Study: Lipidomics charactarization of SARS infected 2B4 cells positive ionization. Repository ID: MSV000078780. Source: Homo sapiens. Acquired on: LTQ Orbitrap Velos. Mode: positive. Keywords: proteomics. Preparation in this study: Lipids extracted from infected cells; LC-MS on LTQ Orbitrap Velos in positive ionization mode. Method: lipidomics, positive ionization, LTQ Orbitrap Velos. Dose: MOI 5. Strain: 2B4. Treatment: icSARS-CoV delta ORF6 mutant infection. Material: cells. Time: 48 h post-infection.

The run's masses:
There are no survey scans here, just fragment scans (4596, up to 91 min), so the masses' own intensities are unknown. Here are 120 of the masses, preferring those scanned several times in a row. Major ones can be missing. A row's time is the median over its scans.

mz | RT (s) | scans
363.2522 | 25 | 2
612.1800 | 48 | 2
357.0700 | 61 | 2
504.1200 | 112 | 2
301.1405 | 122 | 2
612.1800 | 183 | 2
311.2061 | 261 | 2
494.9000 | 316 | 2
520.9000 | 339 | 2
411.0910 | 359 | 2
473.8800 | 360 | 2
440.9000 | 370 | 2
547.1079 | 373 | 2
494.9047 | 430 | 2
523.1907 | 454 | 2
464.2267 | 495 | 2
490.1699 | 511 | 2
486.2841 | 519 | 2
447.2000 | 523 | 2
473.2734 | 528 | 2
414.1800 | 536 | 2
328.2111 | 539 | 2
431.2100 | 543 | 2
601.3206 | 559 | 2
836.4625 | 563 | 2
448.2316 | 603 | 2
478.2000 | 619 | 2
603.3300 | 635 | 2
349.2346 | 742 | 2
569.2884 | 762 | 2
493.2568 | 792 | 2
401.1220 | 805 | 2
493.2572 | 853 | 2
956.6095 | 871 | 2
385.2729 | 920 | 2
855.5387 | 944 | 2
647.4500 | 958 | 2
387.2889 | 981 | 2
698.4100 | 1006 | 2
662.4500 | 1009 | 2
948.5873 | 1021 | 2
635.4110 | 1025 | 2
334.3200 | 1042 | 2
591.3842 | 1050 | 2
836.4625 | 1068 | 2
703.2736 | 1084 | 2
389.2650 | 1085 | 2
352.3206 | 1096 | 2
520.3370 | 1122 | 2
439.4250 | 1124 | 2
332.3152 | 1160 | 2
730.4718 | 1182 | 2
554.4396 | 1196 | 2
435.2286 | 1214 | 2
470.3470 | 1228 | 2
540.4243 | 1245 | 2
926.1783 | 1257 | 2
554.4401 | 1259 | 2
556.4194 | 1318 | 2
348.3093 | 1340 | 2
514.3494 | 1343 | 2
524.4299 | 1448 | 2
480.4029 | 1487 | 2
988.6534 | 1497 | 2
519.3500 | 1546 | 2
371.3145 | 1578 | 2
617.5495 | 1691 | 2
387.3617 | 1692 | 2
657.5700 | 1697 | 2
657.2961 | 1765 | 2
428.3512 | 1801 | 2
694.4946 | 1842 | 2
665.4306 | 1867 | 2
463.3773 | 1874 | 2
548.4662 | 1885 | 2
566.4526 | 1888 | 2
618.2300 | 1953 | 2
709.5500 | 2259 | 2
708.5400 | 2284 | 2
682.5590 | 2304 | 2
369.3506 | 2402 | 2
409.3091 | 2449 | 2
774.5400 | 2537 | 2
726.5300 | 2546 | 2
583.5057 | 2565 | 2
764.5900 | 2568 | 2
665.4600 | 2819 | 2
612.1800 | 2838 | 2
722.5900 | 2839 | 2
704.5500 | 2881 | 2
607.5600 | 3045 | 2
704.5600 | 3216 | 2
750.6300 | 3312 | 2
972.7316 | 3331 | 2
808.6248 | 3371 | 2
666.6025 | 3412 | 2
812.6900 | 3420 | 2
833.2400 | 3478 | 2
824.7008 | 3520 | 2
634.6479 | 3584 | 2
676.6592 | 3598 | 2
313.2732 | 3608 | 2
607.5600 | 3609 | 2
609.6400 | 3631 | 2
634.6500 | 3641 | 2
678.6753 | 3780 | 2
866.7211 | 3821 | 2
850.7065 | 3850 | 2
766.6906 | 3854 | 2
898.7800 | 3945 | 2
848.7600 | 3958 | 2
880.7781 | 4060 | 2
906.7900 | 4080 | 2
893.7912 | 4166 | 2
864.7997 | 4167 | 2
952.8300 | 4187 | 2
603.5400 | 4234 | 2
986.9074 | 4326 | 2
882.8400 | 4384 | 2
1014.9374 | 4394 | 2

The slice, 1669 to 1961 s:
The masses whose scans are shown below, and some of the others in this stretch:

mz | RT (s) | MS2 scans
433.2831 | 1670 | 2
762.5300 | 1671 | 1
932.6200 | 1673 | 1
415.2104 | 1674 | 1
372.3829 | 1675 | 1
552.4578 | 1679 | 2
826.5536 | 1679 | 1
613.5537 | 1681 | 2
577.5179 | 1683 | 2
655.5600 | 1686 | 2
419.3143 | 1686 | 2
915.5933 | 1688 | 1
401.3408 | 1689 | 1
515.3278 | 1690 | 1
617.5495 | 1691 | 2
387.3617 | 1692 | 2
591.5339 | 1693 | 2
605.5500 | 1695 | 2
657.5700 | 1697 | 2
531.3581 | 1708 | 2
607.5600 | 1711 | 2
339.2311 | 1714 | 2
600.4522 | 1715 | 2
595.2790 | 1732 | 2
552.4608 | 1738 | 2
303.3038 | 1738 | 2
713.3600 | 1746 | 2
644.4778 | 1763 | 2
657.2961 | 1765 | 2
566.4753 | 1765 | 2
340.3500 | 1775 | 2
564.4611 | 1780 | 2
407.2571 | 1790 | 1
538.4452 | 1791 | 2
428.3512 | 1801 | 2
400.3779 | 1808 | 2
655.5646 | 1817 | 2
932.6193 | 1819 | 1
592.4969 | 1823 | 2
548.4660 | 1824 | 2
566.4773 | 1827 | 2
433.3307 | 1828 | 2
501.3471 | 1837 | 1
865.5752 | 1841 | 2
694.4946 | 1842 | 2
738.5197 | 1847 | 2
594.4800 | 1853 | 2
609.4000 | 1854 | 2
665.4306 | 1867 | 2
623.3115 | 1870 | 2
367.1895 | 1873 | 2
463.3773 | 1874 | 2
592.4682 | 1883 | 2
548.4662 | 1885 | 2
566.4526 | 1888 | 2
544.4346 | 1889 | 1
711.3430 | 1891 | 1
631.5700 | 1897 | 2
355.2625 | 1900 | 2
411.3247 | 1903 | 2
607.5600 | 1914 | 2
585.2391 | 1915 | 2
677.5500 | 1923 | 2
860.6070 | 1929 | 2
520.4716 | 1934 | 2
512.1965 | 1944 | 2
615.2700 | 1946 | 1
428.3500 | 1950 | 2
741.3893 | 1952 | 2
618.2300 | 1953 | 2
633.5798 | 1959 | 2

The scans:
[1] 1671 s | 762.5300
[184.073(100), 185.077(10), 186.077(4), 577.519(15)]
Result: Likely formula C40H76NO10P ([M+H]+, ion C40H77NO10P+). Confidence 0.96.
Annotated peaks: 577.519 C37H69O4+; 184.073 C5H15NO4P+

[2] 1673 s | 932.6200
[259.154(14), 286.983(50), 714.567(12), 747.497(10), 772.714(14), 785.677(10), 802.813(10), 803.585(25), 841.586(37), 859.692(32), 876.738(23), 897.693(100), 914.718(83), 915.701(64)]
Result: Ion formula probably C49H91NO13P+. Much of the strong signal is not assigned to this ion.

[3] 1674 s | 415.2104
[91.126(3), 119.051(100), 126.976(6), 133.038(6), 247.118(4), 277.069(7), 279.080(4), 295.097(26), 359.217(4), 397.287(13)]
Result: Ion formula C24H31O6+; adduct and structure open. A better scan would help confirm this. Much of the strong signal is not assigned to this ion.

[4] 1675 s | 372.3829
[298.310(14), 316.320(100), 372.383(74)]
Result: Ion formula C23H50NO2+; adduct and structure open. Confidence 0.99.
Annotated peaks: 372.383 C23H50NO2+ precursor; 316.320 C19H42NO2+; 298.310 C19H40NO+

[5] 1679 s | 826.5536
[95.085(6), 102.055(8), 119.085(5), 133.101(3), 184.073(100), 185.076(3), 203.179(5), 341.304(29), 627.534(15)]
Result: Likely formula C45H80NO10P ([M+H]+, ion C45H81NO10P+). A better scan would help confirm this. Confidence 0.71.
Structure candidates for C45H80NO10P [M+H]+, most likely first: CCCCCC=CCC=CCC=CCC=CCCCC(=O)OC(COC(=O)CCCCCCCCCCCCCCCCC)COP(=O)(O)OCCNCC(=O)O, p=15%; not listed, p=85%
Annotated peaks: 627.534 C41H71O4+; 341.304 C21H41O3+; 203.179 C15H23+; 184.073 C5H15NO4P+; 119.085 C9H11+; 102.055 C4H8NO2+; 95.085 C7H11+

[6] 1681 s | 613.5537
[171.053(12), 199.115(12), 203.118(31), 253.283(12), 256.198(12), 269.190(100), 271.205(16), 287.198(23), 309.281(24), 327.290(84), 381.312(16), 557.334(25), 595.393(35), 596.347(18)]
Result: Ion formula probably C41H73O3+. This ion alone may not settle the call.

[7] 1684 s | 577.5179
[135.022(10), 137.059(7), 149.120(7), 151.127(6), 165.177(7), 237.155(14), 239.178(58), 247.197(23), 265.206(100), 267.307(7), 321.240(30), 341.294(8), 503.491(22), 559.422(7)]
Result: Ion formula probably C37H69O4+. A better scan would help confirm this.

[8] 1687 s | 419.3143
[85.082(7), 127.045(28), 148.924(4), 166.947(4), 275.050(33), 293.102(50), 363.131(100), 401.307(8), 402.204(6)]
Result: Ion formula C26H43O4+; adduct and structure open. A better scan would help confirm this. Much of the strong signal is not assigned to this ion.

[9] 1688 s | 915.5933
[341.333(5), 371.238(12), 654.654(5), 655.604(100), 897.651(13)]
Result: A weak lead: PI 40:4, C49H87O13P, [M+H]+. A better scan would help confirm this. Confidence 0.69.
Annotated peaks: 655.604 C44H79O3+; 371.238 C27H31O+

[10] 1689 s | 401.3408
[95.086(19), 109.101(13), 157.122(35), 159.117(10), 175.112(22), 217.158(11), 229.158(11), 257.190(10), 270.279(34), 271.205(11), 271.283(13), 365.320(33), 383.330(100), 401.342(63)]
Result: Likely formula C27H44O2 ([M+H]+, ion C27H45O2+). Confidence 0.82.
Structure candidates for C27H44O2 [M+H]+, most likely first: 7-Dehydrocholesterol 5,6-oxide, CC(C)CCCC(C)C1CCC2C3=CC4OC45CC(O)CCC5(C)C3CCC21C, p=16%; CC(C)CCCC(C)C1CCC2C3CC(O)C4=CC(=O)CCC4(C)C3CCC12C, p=12%; 7-Oxocholesterol, CC(C)CCCC(C)C1CCC2C3C(=O)C=C4CC(O)CCC4(C)C3CCC12C, p=5%; alfacalcidol, C=C1C(=CC=C2CCCC3(C)C2CCC3C(C)CCCC(C)C)CC(O)CC1O, p=4%; CC(C)CCCC(C)C1CCC2C3C(C=O)=C4CC(O)CCC4(C)C3CCC12C, p=3%; not listed, p=60%
Annotated peaks: 401.342 C27H45O2+ precursor; 383.330 C27H43O+; 365.320 C27H41+; 271.205 C19H27O+; 257.190 C18H25O+; 229.158 C16H21O+; 217.158 C15H21O+; 175.112 C12H15O+; 159.117 C12H15+; 157.122 C9H17O2+; 109.101 C8H13+; 95.086 C7H11+

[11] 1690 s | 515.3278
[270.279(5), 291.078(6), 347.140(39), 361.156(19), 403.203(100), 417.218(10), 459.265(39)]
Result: Likely formula C31H47O4P ([M+H]+, ion C31H48O4P+). Confidence 0.84.
Annotated peaks: 459.265 C27H40O4P+; 417.218 C24H34O4P+; 403.203 C23H32O4P+; 361.156 C20H26O4P+; 347.140 C19H24O4P+; 291.078 C15H16O4P+

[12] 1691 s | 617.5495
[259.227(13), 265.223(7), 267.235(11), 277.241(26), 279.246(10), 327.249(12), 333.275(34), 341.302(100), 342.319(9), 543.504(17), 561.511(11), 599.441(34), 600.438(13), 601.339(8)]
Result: Ion formula C40H73O4+; adduct and structure open. A better scan would help confirm this.

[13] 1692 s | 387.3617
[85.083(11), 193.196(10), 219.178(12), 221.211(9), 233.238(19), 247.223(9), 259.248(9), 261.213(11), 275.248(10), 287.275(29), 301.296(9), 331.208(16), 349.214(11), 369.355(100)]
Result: Ion formula probably C27H47O+.

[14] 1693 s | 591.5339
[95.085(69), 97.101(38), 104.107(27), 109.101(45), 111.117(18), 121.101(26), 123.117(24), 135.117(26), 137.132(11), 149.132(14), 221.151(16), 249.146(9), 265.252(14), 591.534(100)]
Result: Likely formula C38H72O5 ([M+H-H2O]+, ion C38H71O4+). Confidence 0.93. Likely class: Glycerolipids.
Annotated peaks: 591.534 C38H71O4+ precursor; 265.252 C18H33O+; 149.132 C11H17+; 137.132 C10H17+; 135.117 C10H15+; 123.117 C9H15+; 121.101 C9H13+; 111.117 C8H15+; 109.101 C8H13+; 97.101 C7H13+; 95.085 C7H11+

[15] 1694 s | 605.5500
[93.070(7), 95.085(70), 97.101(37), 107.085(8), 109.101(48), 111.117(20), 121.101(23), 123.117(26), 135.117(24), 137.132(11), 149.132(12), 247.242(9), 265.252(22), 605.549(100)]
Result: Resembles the [M+H-H2O]+ spectrum of DG 34:1 (m/z 577.5190); the precursor differs by +C2H4. That gives C39H73O4+. The scaffold is a hypothesis.
Annotated peaks: 605.549 C39H73O4+ precursor; 265.252 C18H33O+; 247.242 C18H31+; 149.132 C11H17+; 137.132 C10H17+; 135.117 C10H15+; 123.117 C9H15+; 121.101 C9H13+; 111.117 C8H15+; 109.101 C8H13+; 107.085 C8H11+; 97.101 C7H13+; 95.085 C7H11+; 93.070 C7H9+

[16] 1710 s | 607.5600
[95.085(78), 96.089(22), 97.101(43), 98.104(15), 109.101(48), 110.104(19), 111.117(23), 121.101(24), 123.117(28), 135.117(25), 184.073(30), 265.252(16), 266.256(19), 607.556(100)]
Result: Low-mass fragments fit 135.117 C10H15+, 123.117 C9H15+, 121.101 C9H13+, 111.117 C8H15+, 109.101 C8H13+, 97.101 C7H13+, 95.085 C7H11+.

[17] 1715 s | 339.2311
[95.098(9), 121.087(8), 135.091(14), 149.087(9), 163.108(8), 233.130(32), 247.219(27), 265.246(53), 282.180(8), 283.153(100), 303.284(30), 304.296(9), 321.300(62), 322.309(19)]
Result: Ion formula C23H31O2+; adduct and structure open. A better scan would help confirm this. Much of the strong signal is not assigned to this ion.

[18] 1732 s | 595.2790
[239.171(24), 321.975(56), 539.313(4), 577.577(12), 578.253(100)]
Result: Ranked ion formulas (unconfirmed): C28H43N4O8S+ 0.17. Mass differences fit NH3 to 578.253.

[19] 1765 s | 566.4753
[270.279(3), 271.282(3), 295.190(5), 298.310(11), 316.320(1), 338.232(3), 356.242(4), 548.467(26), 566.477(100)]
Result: Best formula C34H63NO5 as [M+H]+; not identified further.
Annotated peaks: 566.477 C34H64NO5+ precursor; 548.467 C34H62NO4+; 356.242 C19H34NO5+; 338.232 C19H32NO4+; 316.320 C19H42NO2+; 298.310 C19H40NO+; 295.190 C17H27O4+; 270.279 C17H36NO+

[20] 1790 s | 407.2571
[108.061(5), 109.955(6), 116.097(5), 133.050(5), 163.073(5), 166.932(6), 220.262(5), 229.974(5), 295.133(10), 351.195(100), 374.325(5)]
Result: Ion formula probably C27H35O3+. Confidence 0.83.
Annotated peaks: 351.195 C23H27O3+; 295.133 C19H19O3+

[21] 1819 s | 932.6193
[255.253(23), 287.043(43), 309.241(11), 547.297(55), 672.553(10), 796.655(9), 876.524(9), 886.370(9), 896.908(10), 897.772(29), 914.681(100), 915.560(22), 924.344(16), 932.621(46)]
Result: Ion formula probably C49H91NO13P+.

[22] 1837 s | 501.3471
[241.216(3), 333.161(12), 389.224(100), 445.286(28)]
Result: Likely formula C31H49O3P ([M+H]+, ion C31H50O3P+). Confidence 0.97.
Annotated peaks: 445.286 C27H42O3P+; 389.224 C23H34O3P+; 333.161 C19H26O3P+

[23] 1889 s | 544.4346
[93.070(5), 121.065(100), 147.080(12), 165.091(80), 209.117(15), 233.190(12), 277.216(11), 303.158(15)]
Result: Ion formula C34H58NO4+; adduct and structure open. Confidence 0.98.
Annotated peaks: 303.158 C18H23O4+; 277.216 C18H29O2+; 233.190 C16H25O+; 209.117 C12H17O3+; 165.091 C10H13O2+; 147.080 C10H11O+; 121.065 C8H9O+; 93.070 C7H9+

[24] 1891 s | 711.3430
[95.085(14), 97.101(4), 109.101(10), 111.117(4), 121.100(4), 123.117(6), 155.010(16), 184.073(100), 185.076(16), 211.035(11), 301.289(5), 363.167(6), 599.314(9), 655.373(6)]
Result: Low-mass fragments fit 123.117 C9H15+, 109.101 C8H13+, 95.085 C7H11+.

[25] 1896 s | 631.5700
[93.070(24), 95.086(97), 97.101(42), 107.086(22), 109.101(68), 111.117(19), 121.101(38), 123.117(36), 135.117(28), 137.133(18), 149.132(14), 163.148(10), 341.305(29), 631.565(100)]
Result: Low-mass fragments fit 163.148 C12H19+, 149.132 C11H17+, 137.133 C10H17+, 135.117 C10H15+, 123.117 C9H15+, 121.101 C9H13+, 111.117 C8H15+, 109.101 C8H13+, 107.086 C8H11+, 97.101 C7H13+, 95.086 C7H11+, 93.070 C7H9+.

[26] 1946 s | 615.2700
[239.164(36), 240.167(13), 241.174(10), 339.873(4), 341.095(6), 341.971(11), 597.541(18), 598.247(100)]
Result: No confident match or formula.

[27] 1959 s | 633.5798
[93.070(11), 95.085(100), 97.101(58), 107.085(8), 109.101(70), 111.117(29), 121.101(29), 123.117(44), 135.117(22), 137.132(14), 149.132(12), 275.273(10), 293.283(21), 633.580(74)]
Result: Ion formula probably C41H77O4+. Confidence 0.81.
Annotated peaks: 633.580 C41H77O4+ precursor; 293.283 C20H37O+; 275.273 C20H35+; 149.132 C11H17+; 137.132 C10H17+; 135.117 C10H15+; 123.117 C9H15+; 121.101 C9H13+; 111.117 C8H15+; 109.101 C8H13+; 107.085 C8H11+; 97.101 C7H13+; 95.085 C7H11+; 93.070 C7H9+

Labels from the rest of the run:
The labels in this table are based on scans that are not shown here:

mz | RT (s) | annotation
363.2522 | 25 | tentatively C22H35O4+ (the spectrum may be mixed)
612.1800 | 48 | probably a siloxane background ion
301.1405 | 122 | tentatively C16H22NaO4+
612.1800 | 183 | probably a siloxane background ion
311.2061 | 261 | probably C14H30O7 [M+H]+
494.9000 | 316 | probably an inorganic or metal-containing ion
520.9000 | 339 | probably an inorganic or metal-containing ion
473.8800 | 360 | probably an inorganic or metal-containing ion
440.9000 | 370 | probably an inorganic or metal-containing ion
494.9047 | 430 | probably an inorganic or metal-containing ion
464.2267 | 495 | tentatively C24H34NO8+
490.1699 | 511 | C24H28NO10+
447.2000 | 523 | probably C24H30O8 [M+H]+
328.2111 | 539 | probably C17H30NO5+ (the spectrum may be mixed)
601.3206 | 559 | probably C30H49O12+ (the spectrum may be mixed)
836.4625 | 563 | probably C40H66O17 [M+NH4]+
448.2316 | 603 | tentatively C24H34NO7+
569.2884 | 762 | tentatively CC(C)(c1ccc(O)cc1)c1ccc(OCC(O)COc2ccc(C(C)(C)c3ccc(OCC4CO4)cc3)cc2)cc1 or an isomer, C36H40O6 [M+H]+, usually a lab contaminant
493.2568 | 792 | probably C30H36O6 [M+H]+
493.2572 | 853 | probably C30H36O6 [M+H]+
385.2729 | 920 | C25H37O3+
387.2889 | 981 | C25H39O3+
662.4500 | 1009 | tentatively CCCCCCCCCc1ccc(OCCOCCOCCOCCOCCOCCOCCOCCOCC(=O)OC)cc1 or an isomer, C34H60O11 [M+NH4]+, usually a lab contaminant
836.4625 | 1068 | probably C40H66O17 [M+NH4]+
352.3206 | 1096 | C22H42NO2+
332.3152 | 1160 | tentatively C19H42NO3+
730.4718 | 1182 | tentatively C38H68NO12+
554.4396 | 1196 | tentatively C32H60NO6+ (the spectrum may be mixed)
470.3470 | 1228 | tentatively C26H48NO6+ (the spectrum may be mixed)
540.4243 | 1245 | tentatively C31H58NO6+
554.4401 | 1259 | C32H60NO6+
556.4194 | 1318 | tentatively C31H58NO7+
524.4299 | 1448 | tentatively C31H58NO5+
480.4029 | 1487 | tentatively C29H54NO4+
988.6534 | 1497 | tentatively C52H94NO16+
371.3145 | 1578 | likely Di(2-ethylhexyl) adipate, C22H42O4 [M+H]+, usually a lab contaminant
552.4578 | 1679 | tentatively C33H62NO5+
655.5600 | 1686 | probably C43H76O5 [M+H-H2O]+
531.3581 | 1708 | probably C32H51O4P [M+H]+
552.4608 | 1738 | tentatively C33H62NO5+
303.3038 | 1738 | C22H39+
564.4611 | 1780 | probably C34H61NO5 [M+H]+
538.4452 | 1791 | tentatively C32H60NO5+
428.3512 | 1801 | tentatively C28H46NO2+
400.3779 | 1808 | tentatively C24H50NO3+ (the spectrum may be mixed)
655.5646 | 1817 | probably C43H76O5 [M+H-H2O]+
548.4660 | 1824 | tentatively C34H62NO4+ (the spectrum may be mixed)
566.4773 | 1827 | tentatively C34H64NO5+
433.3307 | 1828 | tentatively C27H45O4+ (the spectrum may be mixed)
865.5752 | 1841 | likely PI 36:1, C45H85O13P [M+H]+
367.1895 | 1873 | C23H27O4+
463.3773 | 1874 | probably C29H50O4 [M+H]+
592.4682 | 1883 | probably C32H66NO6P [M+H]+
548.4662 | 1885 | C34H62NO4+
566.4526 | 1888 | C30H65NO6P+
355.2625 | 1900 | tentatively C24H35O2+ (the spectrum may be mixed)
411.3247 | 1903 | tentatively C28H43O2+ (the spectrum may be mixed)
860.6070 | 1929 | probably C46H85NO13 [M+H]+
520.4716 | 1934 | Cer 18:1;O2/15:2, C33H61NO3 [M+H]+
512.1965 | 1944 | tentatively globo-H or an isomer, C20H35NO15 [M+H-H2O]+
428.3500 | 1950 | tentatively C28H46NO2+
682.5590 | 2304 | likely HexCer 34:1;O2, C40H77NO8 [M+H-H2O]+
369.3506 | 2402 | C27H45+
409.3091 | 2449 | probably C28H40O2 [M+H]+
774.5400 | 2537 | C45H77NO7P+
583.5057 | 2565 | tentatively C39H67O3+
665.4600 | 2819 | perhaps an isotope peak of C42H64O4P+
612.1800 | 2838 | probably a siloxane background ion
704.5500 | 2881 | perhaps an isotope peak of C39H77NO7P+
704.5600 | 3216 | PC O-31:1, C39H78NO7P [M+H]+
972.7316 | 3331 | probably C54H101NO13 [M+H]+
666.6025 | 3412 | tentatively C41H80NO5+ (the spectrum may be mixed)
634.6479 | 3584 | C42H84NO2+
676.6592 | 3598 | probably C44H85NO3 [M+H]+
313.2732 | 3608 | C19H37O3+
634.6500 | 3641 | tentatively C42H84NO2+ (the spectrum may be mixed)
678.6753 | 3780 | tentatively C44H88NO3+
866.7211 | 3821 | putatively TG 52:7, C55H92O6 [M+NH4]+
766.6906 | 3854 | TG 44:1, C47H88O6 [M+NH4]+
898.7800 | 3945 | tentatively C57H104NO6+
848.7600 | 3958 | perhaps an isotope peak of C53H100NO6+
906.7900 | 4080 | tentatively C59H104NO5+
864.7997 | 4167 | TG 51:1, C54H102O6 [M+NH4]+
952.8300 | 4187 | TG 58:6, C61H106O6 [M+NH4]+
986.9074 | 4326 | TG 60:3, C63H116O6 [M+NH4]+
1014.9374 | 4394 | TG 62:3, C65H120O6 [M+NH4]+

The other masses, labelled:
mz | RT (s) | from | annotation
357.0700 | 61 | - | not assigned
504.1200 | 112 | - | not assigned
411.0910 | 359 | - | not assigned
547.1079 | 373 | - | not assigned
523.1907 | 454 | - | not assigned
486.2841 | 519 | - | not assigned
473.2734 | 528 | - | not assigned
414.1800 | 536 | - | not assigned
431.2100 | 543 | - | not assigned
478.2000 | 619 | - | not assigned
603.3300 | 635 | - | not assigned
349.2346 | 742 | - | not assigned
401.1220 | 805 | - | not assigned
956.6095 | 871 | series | probably a PEG-type polymer or detergent, one of a series with steps of C2H4O
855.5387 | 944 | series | probably a PEG-type polymer or detergent, one of a series with steps of C2H4O
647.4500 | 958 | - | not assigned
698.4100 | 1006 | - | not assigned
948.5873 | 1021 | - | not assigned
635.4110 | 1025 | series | probably a PEG-type polymer or detergent, one of a series with steps of C2H4O
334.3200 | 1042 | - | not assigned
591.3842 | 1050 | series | probably a PEG-type polymer or detergent, one of a series with steps of C2H4O
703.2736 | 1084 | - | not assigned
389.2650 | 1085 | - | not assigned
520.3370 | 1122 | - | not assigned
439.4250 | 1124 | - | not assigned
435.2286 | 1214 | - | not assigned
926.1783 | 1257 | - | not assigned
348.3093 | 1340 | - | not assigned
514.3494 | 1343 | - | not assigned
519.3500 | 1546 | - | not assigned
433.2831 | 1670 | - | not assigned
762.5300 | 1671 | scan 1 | probably C40H76NO10P [M+H]+
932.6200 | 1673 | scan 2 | tentatively C49H91NO13P+ (the spectrum may be mixed)
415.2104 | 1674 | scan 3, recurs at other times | probably C24H31O6+ (the spectrum may be mixed) (perhaps background, or a peak's tail)
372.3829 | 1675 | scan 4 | C23H50NO2+
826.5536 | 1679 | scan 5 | probably C45H80NO10P [M+H]+
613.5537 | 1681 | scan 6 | tentatively C41H73O3+
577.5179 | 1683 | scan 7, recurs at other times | tentatively C37H69O4+ (perhaps background, or a peak's tail)
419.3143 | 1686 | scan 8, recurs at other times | probably C26H43O4+ (the spectrum may be mixed) (perhaps background, or a peak's tail)
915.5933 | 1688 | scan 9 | tentatively PI 40:4, C49H87O13P [M+H]+
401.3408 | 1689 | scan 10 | probably C27H44O2 [M+H]+
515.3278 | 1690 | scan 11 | probably C31H47O4P [M+H]+
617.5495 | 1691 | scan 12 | probably C40H73O4+
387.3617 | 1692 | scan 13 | tentatively C27H47O+
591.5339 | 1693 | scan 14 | probably C38H72O5 [M+H-H2O]+
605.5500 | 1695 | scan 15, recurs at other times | C39H73O4+ (perhaps background, or a peak's tail)
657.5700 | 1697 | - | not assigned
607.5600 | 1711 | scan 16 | not assigned
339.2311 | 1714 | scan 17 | probably C23H31O2+ (the spectrum may be mixed)
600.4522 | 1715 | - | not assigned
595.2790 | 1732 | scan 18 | not assigned
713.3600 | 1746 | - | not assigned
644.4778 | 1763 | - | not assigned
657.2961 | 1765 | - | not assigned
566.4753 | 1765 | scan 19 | probably C34H63NO5 [M+H]+
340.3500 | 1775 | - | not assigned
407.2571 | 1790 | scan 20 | tentatively C27H35O3+
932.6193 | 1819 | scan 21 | tentatively C49H91NO13P+
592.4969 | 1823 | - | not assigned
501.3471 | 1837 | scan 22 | probably C31H49O3P [M+H]+
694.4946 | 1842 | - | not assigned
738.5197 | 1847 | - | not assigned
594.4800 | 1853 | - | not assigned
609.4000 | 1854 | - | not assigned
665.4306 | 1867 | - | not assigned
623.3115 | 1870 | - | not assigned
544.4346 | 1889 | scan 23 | C34H58NO4+
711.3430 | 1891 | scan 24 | not assigned
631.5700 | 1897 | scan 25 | not assigned
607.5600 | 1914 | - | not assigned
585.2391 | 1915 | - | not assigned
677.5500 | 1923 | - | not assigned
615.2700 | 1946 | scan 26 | not assigned
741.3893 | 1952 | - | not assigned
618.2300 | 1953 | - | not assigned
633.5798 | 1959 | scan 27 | tentatively C41H77O4+
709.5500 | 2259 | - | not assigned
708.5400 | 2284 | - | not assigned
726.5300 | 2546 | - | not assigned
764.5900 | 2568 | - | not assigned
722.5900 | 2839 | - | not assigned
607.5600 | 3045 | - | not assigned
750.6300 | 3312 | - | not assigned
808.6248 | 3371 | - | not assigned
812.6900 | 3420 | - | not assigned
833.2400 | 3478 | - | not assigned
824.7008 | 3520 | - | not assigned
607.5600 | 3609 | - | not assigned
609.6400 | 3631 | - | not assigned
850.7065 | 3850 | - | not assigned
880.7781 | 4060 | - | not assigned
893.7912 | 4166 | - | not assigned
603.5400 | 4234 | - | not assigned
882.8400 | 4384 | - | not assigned